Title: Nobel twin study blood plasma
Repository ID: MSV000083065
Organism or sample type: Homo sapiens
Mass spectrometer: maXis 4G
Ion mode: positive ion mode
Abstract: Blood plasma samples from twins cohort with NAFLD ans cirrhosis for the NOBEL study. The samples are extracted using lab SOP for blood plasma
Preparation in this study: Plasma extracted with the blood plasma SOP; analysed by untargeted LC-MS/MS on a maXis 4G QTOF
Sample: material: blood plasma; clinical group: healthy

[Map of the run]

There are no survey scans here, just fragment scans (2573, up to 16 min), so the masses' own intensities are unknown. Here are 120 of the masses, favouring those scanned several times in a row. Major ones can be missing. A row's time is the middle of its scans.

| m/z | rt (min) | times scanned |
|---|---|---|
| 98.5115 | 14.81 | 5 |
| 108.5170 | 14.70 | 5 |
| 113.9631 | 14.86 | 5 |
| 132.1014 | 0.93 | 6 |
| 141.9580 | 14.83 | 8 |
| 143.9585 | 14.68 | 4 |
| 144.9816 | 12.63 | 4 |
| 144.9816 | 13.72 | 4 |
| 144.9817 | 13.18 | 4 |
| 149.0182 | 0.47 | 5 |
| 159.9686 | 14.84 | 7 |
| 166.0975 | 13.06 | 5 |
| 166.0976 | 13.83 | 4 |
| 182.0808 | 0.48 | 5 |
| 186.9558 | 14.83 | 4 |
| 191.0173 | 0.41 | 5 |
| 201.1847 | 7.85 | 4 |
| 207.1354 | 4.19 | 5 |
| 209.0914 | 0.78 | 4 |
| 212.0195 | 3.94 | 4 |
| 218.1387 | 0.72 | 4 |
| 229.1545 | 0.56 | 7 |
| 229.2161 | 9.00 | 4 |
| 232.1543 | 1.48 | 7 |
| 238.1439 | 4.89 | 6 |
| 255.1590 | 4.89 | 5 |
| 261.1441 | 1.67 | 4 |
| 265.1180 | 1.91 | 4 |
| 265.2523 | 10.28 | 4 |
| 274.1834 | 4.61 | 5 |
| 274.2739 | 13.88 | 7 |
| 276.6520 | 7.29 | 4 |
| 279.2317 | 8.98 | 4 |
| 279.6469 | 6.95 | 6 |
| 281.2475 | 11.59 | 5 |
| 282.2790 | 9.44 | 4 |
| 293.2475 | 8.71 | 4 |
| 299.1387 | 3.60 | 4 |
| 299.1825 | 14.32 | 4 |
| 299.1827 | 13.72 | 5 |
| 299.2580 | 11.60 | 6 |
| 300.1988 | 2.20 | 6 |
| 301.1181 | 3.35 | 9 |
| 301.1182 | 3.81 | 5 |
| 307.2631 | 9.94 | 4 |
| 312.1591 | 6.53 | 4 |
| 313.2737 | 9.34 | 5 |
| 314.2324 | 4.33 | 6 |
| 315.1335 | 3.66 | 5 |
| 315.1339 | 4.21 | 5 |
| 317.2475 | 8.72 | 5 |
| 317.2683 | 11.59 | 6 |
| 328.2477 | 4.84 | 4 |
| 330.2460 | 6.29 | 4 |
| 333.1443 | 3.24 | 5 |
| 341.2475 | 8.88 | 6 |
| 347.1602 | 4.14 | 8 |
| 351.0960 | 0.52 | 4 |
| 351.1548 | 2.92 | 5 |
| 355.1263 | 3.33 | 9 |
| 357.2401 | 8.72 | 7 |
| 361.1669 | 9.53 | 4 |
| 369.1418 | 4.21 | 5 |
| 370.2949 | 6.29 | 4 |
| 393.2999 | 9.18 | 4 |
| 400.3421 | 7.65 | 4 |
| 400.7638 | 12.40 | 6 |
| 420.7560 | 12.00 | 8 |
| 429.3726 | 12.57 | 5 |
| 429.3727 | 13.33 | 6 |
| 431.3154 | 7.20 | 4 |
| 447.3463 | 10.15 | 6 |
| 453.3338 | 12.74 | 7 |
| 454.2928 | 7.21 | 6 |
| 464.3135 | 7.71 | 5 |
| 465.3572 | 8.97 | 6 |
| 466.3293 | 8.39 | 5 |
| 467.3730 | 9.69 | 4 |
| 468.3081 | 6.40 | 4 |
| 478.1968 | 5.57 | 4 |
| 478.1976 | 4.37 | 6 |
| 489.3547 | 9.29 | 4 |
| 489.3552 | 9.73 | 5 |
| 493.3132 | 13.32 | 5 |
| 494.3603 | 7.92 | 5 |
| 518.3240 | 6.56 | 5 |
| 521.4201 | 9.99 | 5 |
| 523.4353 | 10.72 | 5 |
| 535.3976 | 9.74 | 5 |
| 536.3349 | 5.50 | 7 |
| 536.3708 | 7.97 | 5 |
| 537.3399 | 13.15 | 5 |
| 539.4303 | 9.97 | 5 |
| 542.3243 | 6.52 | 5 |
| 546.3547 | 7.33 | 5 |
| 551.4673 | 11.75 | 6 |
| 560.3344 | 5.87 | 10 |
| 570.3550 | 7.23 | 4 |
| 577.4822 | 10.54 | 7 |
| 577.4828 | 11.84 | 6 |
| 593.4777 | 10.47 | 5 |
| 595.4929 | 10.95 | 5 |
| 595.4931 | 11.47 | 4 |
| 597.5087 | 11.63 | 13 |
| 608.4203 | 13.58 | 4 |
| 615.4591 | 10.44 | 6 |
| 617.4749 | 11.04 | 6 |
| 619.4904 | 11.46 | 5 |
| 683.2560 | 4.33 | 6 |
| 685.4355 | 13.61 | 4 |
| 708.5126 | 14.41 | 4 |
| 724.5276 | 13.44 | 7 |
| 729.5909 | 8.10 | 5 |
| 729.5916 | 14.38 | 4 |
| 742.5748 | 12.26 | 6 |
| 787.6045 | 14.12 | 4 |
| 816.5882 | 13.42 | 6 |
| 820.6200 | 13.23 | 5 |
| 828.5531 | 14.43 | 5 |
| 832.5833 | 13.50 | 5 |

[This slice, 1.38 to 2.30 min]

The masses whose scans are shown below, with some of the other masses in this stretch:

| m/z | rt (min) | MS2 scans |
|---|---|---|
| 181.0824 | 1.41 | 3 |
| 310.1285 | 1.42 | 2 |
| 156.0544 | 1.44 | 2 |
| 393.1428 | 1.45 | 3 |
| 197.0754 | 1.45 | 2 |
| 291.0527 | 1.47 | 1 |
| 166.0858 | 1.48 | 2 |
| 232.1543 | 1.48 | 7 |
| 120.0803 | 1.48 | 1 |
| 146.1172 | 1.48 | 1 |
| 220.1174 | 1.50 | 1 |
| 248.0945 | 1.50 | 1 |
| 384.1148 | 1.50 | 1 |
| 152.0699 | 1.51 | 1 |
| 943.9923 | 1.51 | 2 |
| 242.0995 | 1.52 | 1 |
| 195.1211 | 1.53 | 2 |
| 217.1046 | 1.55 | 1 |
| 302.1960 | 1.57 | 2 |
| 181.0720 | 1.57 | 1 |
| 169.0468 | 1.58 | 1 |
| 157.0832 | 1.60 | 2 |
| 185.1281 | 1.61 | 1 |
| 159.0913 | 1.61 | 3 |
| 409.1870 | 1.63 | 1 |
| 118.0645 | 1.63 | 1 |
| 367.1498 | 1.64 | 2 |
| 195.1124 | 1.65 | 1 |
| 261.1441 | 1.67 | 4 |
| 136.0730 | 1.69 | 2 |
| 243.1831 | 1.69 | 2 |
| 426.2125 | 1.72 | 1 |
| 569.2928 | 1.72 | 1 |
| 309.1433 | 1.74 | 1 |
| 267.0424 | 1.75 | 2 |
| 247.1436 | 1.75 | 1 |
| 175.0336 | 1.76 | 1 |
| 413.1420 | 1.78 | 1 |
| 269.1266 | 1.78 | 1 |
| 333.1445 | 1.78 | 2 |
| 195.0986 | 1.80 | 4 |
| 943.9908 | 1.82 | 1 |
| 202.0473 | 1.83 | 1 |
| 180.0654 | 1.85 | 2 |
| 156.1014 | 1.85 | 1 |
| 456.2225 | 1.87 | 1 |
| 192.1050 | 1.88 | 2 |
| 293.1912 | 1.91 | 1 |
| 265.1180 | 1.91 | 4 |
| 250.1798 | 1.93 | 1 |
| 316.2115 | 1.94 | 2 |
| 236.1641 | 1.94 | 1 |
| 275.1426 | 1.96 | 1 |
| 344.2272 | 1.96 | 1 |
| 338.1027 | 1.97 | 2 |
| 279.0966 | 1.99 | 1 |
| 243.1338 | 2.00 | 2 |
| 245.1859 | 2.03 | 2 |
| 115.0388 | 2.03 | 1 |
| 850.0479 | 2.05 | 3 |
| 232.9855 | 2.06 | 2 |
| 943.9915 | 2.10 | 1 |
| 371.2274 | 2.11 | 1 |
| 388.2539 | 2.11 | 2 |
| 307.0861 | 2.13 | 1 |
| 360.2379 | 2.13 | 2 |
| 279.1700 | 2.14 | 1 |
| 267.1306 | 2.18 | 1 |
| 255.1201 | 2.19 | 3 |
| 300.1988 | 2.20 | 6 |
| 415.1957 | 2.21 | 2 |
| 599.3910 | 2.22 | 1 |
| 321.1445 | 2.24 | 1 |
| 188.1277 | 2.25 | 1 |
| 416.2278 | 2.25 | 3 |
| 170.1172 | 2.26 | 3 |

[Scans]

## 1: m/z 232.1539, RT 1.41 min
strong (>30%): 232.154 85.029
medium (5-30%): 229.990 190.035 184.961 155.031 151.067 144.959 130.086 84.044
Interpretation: Best ion formula, uncertain: C11H22NO4+.

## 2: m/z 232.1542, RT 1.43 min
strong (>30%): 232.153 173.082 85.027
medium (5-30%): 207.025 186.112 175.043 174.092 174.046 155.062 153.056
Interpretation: Ion formula C11H22NO4+; adduct and structure open.

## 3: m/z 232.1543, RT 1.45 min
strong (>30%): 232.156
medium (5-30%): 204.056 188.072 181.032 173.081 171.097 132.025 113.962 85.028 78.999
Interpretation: Losses from the precursor: C3H9N to 173.081. By mass alone: 85.028 C4H5O2+. No formula scored well. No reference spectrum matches.

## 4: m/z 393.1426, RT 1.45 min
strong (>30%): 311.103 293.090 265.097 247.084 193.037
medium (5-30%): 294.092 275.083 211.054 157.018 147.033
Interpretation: Losses from the precursor: C6H10O4 to 247.084. No formula scored well. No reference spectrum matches.

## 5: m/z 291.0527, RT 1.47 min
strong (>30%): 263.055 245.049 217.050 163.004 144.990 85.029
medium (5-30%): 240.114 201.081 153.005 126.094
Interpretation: By mass alone: 85.029 C4H5O2+. No formula scored well. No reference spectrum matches.

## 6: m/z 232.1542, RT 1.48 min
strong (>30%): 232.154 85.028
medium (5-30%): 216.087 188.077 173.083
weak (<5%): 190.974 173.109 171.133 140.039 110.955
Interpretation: Ion formula C11H22NO4+; adduct and structure open.
Peak formulas, by exact mass: 232.154 = C11H22NO4+ precursor | 85.028 = C4H5O2+

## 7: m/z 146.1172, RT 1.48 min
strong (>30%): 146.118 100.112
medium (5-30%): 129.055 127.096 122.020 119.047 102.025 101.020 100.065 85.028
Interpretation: Ion formula C7H16NO2+; adduct and structure open. Class: Carboxylic acids and derivatives.
Peak formulas, by exact mass: 146.118 = C7H16NO2+ precursor | 100.112 = C6H14N+

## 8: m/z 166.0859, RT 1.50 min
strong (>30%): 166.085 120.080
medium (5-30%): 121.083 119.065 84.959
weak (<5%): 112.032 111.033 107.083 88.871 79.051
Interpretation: Ion formula C9H12NO2+; adduct and structure open.
Peak formulas, by exact mass: 166.085 = C9H12NO2+ precursor | 120.080 = C8H10N+

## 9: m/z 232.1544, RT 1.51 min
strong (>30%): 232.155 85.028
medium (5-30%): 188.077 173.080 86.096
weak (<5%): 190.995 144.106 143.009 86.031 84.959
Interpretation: Losses from the precursor: C3H9N to 173.080, C6H10O4 to 86.096. By mass alone: 86.096 C5H12N+, 85.028 C4H5O2+. Possible markers: 86.096 (leucine or isoleucine immonium). Ranked ion formulas (unconfirmed): C11H22NO4+, score 0.11. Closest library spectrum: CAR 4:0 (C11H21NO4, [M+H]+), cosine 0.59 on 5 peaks; too weak to name it.

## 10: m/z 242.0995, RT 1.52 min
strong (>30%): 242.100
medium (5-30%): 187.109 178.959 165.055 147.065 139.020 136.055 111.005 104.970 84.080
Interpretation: By mass alone: 147.065 C6H11O4+, 84.080 C5H10N+. Possible markers: 84.080 (lysine or pipecolate immonium). No formula scored well. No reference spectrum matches.

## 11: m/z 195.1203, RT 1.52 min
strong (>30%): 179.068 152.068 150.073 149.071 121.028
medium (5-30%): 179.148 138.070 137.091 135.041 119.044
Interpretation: No formula scored well. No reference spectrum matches.

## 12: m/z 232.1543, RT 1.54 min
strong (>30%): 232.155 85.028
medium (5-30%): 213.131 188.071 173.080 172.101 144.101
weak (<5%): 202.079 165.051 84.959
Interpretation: Level 3: CAR 4:0 | C11H21NO4 | [M+H]+. The spectrum gives chain length, not branching or attachment site.
Peak formulas, by exact mass: 232.155 = C11H22NO4+ precursor | 173.080 = C8H13O4+ | 144.101 = C7H14NO2+ | 85.028 = C4H5O2+

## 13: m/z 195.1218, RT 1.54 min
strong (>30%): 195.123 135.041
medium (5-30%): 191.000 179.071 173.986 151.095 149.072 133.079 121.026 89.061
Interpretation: Best ion formula, uncertain: C8H19O5+. Possibly formed in the source. Some main peaks are unassigned, so the spectrum may be mixed.

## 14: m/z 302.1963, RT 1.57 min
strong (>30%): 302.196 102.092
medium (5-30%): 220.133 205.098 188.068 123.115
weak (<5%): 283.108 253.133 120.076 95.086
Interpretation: Best ion formula, uncertain: C15H28NO5+.
Peak formulas, by exact mass: 302.196 = C15H28NO5+ precursor | 220.133 = C13H18NO2+ | 123.115 = C9H15+ | 102.092 = C5H12NO+
Ranked candidates for C15H27NO5 [M+H]+: CCON1C(C)(C)CC(OC(=O)CCC(=O)O)CC1(C)C 0.08 | CC1(C)CC(OC(=O)CCC(=O)O)CC(C)(C)N1CCO 0.03 | not listed 0.89

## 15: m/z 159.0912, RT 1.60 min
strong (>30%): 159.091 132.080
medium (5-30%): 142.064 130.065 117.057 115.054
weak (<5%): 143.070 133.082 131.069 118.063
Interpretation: Ion C10H11N2+, likely [M+H]+ of C10H10N2; structure open. Class: Indoles and derivatives.
Peak formulas, by exact mass: 159.091 = C10H11N2+ precursor | 142.064 = C10H8N+ | 132.080 = C9H10N+ | 130.065 = C9H8N+ | 117.057 = C8H7N+• | 115.054 = C9H7+
Ranked candidates for C10H10N2 [M+H]+: 1,2,3,4-tetrahydropyrrolo[2,3-b]indole, c1ccc2c3c([nH]c2c1)NCC3 0.32 | 3-(aziridin-2-yl)-1H-indole, c1ccc2c(C3CN3)c[nH]c2c1 0.10 | 2-(1H-indol-3-yl)ethanimine, N=CCc1c[nH]c2ccccc12 0.06 | not listed 0.52

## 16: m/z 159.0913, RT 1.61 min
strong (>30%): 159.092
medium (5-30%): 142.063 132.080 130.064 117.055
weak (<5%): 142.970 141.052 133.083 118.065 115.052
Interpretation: Ion formula C10H11N2+; adduct and structure open. A better scan would help confirm this.
Peak formulas, by exact mass: 159.092 = C10H11N2+ precursor | 132.080 = C9H10N+ | 130.064 = C9H8N+ | 118.065 = C8H8N+
Ranked candidates: 1,2,3,4-tetrahydropyrrolo[2,3-b]indole, c1ccc2c3c([nH]c2c1)NCC3 as [M+H]+ 0.17 | 2-amino-1-(1H-indol-3-yl)ethanol, NCC(O)c1c[nH]c2ccccc12 as [M+H-H2O]+ 0.03 | not listed 0.80

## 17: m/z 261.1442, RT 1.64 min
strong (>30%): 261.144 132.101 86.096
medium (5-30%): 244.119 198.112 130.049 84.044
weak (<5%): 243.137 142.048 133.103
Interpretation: C11H20N2O5, seen as [M+H]+. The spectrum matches gamma-Glutamylleucine, CC(C)CC(N=C(O)CCC(N)C(=O)O)C(=O)O (MSI level 2). Isomers are not excluded.
Peak formulas, by exact mass: 261.144 = C11H21N2O5+ precursor | 198.112 = C10H16NO3+ | 132.101 = C6H14NO2+ | 130.049 = C5H8NO3+ | 86.096 = C5H12N+ | 84.044 = C4H6NO+

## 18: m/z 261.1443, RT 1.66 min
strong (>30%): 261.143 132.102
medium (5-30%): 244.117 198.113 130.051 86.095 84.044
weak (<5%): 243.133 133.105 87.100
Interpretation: C11H20N2O5, seen as [M+H]+. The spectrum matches gamma-Glutamylleucine, CC(C)CC(N=C(O)CCC(N)C(=O)O)C(=O)O (MSI level 2). Regioisomers cannot be ruled out by MS2.
Peak formulas, by exact mass: 261.143 = C11H21N2O5+ precursor | 244.117 = C11H18NO5+ | 243.133 = C11H19N2O4+ | 132.102 = C6H14NO2+ | 84.044 = C4H6NO+

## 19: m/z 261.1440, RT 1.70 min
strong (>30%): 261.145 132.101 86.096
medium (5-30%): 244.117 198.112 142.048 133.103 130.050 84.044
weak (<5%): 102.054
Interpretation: C11H20N2O5, seen as [M+H]+. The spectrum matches gamma-Glutamylleucine, O=C(O)C(CC(C)C)N=C(O)CCC(N)C(=O)O (MSI level 2). Stereochemistry is not determined. Class: Organic acids and derivatives > Carboxylic acids and derivatives.
Peak formulas, by exact mass: 261.145 = C11H21N2O5+ precursor | 244.117 = C11H18NO5+ | 198.112 = C10H16NO3+ | 142.048 = C6H8NO3+ | 132.101 = C6H14NO2+ | 130.050 = C5H8NO3+ | 102.054 = C4H8NO2+ | 86.096 = C5H12N+ | 84.044 = C4H6NO+

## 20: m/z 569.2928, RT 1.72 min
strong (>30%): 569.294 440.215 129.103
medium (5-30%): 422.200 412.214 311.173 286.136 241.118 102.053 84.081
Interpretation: By mass alone: 84.081 C5H10N+. Possible markers: 84.081 (lysine or pipecolate immonium). No formula scored well. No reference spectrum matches.

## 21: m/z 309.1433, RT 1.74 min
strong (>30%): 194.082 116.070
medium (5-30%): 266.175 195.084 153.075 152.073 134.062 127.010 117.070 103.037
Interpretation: Best ion formula, uncertain: C15H21N2O5+. A better scan would help confirm this.

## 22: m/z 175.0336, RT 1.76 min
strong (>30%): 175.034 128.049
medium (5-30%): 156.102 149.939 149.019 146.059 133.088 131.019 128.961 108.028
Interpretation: By mass alone: 128.049 C9H6N+. No formula scored well. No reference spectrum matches.

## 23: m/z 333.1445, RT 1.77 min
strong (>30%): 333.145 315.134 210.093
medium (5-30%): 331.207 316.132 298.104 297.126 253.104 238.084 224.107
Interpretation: No formula scored well. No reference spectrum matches.

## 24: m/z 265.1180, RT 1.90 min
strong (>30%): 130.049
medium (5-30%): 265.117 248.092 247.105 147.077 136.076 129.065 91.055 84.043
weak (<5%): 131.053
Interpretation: [M+H]+, C13H16N2O4, N=C(O)CCC(N=C(O)Cc1ccccc1)C(=O)O, Phenylacetylglutamine [level 2] Regioisomers cannot be ruled out by MS2.
Peak formulas, by exact mass: 265.117 = C13H17N2O4+ precursor | 130.049 = C5H8NO3+ (*C(CCC(=N)O)C(=O)O) | 129.065 = C5H9N2O2+ | 91.055 = C7H7+ benzyl/tropylium

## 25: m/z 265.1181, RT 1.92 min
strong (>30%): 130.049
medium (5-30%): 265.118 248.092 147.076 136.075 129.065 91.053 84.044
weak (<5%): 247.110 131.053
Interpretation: Phenylacetylglutamine, C13H16N2O4, [M+H]+, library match (level 2). SMILES N=C(O)CCC(N=C(O)Cc1ccccc1)C(=O)O. Belongs to Organic acids and derivatives > Carboxylic acids and derivatives.
Peak formulas, by exact mass: 265.118 = C13H17N2O4+ precursor | 147.076 = C5H11N2O3+ | 136.075 = C8H10NO+ (*N=C(O)Cc1ccccc1) | 130.049 = C5H8NO3+ (*C(CCC(=N)O)C(=O)O) | 129.065 = C5H9N2O2+ | 91.053 = C7H7+ benzyl/tropylium | 84.044 = C4H6NO+

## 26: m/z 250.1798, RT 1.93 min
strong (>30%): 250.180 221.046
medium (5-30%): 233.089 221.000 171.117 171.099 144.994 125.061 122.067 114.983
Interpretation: Best ion formula, uncertain: C15H24NO2+. Some main peaks are unassigned, so the spectrum may be mixed.

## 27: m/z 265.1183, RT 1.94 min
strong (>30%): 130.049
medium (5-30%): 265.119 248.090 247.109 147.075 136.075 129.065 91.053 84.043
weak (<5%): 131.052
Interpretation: C13H16N2O4, seen as [M+H]+. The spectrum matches Phenylacetylglutamine, C(O)(Cc1ccccc1)=NC(CCC(=N)O)C(=O)O (MSI level 2).
Peak formulas, by exact mass: 265.119 = C13H17N2O4+ precursor | 248.090 = C13H14NO4+ | 147.075 = C5H11N2O3+ | 136.075 = C8H10NO+ (*N=C(O)Cc1ccccc1) | 130.049 = C5H8NO3+ (*C(CCC(=N)O)C(=O)O) | 129.065 = C5H9N2O2+ | 91.053 = C7H7+ benzyl/tropylium

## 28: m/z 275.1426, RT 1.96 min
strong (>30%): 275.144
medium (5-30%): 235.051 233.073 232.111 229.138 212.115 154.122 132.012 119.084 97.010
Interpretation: By mass alone: 154.122 C9H16NO+. No formula scored well. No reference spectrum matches.

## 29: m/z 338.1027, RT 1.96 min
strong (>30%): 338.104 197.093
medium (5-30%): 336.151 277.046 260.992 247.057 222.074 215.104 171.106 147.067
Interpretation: No formula scored well. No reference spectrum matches.

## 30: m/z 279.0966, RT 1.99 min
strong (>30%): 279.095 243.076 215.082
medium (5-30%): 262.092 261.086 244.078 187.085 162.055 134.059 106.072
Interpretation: Best ion formula, uncertain: C13H15N2O5+. A better scan would help confirm this.
Peak formulas, by exact mass: 279.095 = C13H15N2O5+ precursor | 261.086 = C13H13N2O4+ | 243.076 = C13H11N2O3+ | 162.055 = C9H8NO2+ | 134.059 = C8H8NO+

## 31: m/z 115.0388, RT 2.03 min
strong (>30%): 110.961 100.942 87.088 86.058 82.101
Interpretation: Best ion formula, uncertain: C5H7O3+.

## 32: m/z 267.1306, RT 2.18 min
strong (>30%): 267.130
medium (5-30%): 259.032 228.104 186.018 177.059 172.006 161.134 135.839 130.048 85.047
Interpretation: Best ion formula, uncertain: C11H20N2NaO4+. This ion alone may not settle the call.

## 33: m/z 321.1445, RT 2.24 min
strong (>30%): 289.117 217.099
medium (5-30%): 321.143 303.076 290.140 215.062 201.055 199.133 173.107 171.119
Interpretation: Best ion formula, uncertain: C16H21N2O5+.

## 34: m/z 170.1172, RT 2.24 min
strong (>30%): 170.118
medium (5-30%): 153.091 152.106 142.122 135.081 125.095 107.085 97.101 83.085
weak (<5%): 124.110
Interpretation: Ion formula C9H16NO2+; adduct and structure open.
Peak formulas, by exact mass: 170.118 = C9H16NO2+ precursor | 152.106 = C9H14NO+ | 142.122 = C8H16NO+ | 135.081 = C9H11O+ | 125.095 = C8H13O+ | 107.085 = C8H11+ | 97.101 = C7H13+ | 83.085 = C6H11+

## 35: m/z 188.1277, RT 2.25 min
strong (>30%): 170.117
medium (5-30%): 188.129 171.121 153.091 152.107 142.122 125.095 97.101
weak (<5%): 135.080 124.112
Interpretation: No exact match. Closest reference: Azelaic acid, O=C(O)CCCCCCCC(=O)O ([M+H]+ 189.1121), shifted by -0.9840 (+HN -O). So [M+H]+ of C9H17NO3. Suggests O replaced by NH (such as acid to amide). The link is tentative.
Peak formulas, by exact mass: 188.129 = C9H18NO3+ precursor | 170.117 = C9H16NO2+ | 153.091 = C9H13O2+ | 142.122 = C8H16NO+ | 135.080 = C9H11O+ | 125.095 = C8H13O+ | 124.112 = C8H14N+ | 97.101 = C7H13+

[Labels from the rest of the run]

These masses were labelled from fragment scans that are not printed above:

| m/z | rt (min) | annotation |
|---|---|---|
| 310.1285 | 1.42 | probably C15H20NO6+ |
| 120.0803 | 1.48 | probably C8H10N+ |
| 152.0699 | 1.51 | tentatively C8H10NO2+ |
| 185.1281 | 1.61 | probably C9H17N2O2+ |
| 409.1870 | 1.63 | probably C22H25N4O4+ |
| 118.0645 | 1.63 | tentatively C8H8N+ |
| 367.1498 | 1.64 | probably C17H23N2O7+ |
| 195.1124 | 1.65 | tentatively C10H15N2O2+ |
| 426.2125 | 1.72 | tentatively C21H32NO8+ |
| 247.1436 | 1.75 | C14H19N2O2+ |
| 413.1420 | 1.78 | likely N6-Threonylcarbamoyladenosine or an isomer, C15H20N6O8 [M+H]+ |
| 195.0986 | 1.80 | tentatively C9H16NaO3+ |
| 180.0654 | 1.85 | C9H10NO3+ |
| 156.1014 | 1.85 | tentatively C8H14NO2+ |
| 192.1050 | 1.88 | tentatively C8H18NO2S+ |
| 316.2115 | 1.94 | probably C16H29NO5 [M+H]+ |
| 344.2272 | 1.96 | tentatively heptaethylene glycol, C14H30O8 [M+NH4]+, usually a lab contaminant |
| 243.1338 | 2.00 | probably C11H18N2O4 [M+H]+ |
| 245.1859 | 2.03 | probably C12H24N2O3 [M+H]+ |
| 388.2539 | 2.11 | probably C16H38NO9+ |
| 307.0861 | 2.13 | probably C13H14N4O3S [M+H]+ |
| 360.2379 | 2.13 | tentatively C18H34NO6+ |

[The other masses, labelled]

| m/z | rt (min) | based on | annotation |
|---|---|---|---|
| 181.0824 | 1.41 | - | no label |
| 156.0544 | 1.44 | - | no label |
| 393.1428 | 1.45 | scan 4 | no label |
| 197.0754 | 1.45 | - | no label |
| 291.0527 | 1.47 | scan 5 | no label |
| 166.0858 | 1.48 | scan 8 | C9H12NO2+ |
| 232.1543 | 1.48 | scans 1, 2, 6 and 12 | CAR 4:0, C11H21NO4 [M+H]+ |
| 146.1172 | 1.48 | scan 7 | C7H16NO2+ |
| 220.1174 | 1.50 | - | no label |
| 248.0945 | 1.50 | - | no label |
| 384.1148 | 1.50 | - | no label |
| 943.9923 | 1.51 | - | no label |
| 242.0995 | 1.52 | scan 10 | no label |
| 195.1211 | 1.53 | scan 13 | tentatively C8H19O5+ (the spectrum may be mixed) |
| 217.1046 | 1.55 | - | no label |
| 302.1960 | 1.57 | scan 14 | tentatively C15H28NO5+ |
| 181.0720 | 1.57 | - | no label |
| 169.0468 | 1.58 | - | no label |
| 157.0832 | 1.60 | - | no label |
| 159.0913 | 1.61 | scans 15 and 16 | probably C10H10N2 [M+H]+ |
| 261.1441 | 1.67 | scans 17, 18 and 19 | putatively gamma-Glutamylleucine or an isomer, C11H20N2O5 [M+H]+ |
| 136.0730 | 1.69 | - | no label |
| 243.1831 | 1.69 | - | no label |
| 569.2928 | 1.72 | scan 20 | no label |
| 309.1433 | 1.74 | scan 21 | tentatively C15H21N2O5+ |
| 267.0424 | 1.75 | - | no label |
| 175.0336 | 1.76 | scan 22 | no label |
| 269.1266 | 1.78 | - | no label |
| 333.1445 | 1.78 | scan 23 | no label |
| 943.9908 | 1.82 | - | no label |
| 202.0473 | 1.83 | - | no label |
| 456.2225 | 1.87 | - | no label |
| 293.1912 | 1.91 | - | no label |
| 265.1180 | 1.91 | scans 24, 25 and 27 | putatively Phenylacetylglutamine, C13H16N2O4 [M+H]+ |
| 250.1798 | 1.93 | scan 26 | tentatively C15H24NO2+ (the spectrum may be mixed) |
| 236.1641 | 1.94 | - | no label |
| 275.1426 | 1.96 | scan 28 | no label |
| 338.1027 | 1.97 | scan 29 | no label |
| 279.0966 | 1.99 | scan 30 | tentatively C13H15N2O5+ |
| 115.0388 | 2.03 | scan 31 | tentatively C5H7O3+ |
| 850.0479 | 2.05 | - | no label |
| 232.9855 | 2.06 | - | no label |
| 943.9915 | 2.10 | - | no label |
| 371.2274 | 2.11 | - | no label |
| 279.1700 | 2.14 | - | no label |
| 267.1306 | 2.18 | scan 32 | tentatively C11H20N2NaO4+ |
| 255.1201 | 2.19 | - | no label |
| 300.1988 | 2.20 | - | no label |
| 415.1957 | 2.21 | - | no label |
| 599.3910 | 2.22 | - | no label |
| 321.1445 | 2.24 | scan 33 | tentatively C16H21N2O5+ |
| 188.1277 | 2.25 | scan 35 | probably C9H17NO3 [M+H]+ |
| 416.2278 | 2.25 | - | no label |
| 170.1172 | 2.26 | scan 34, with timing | probably [M+H-H2O]+ of the molecule that gives 188.1277 (C9H17NO3) |

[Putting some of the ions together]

- At 2.25 min, 2 masses probably come from one molecule, C9H17NO3: 188.1277 [M+H]+ and 170.1172 [M+H-H2O]+.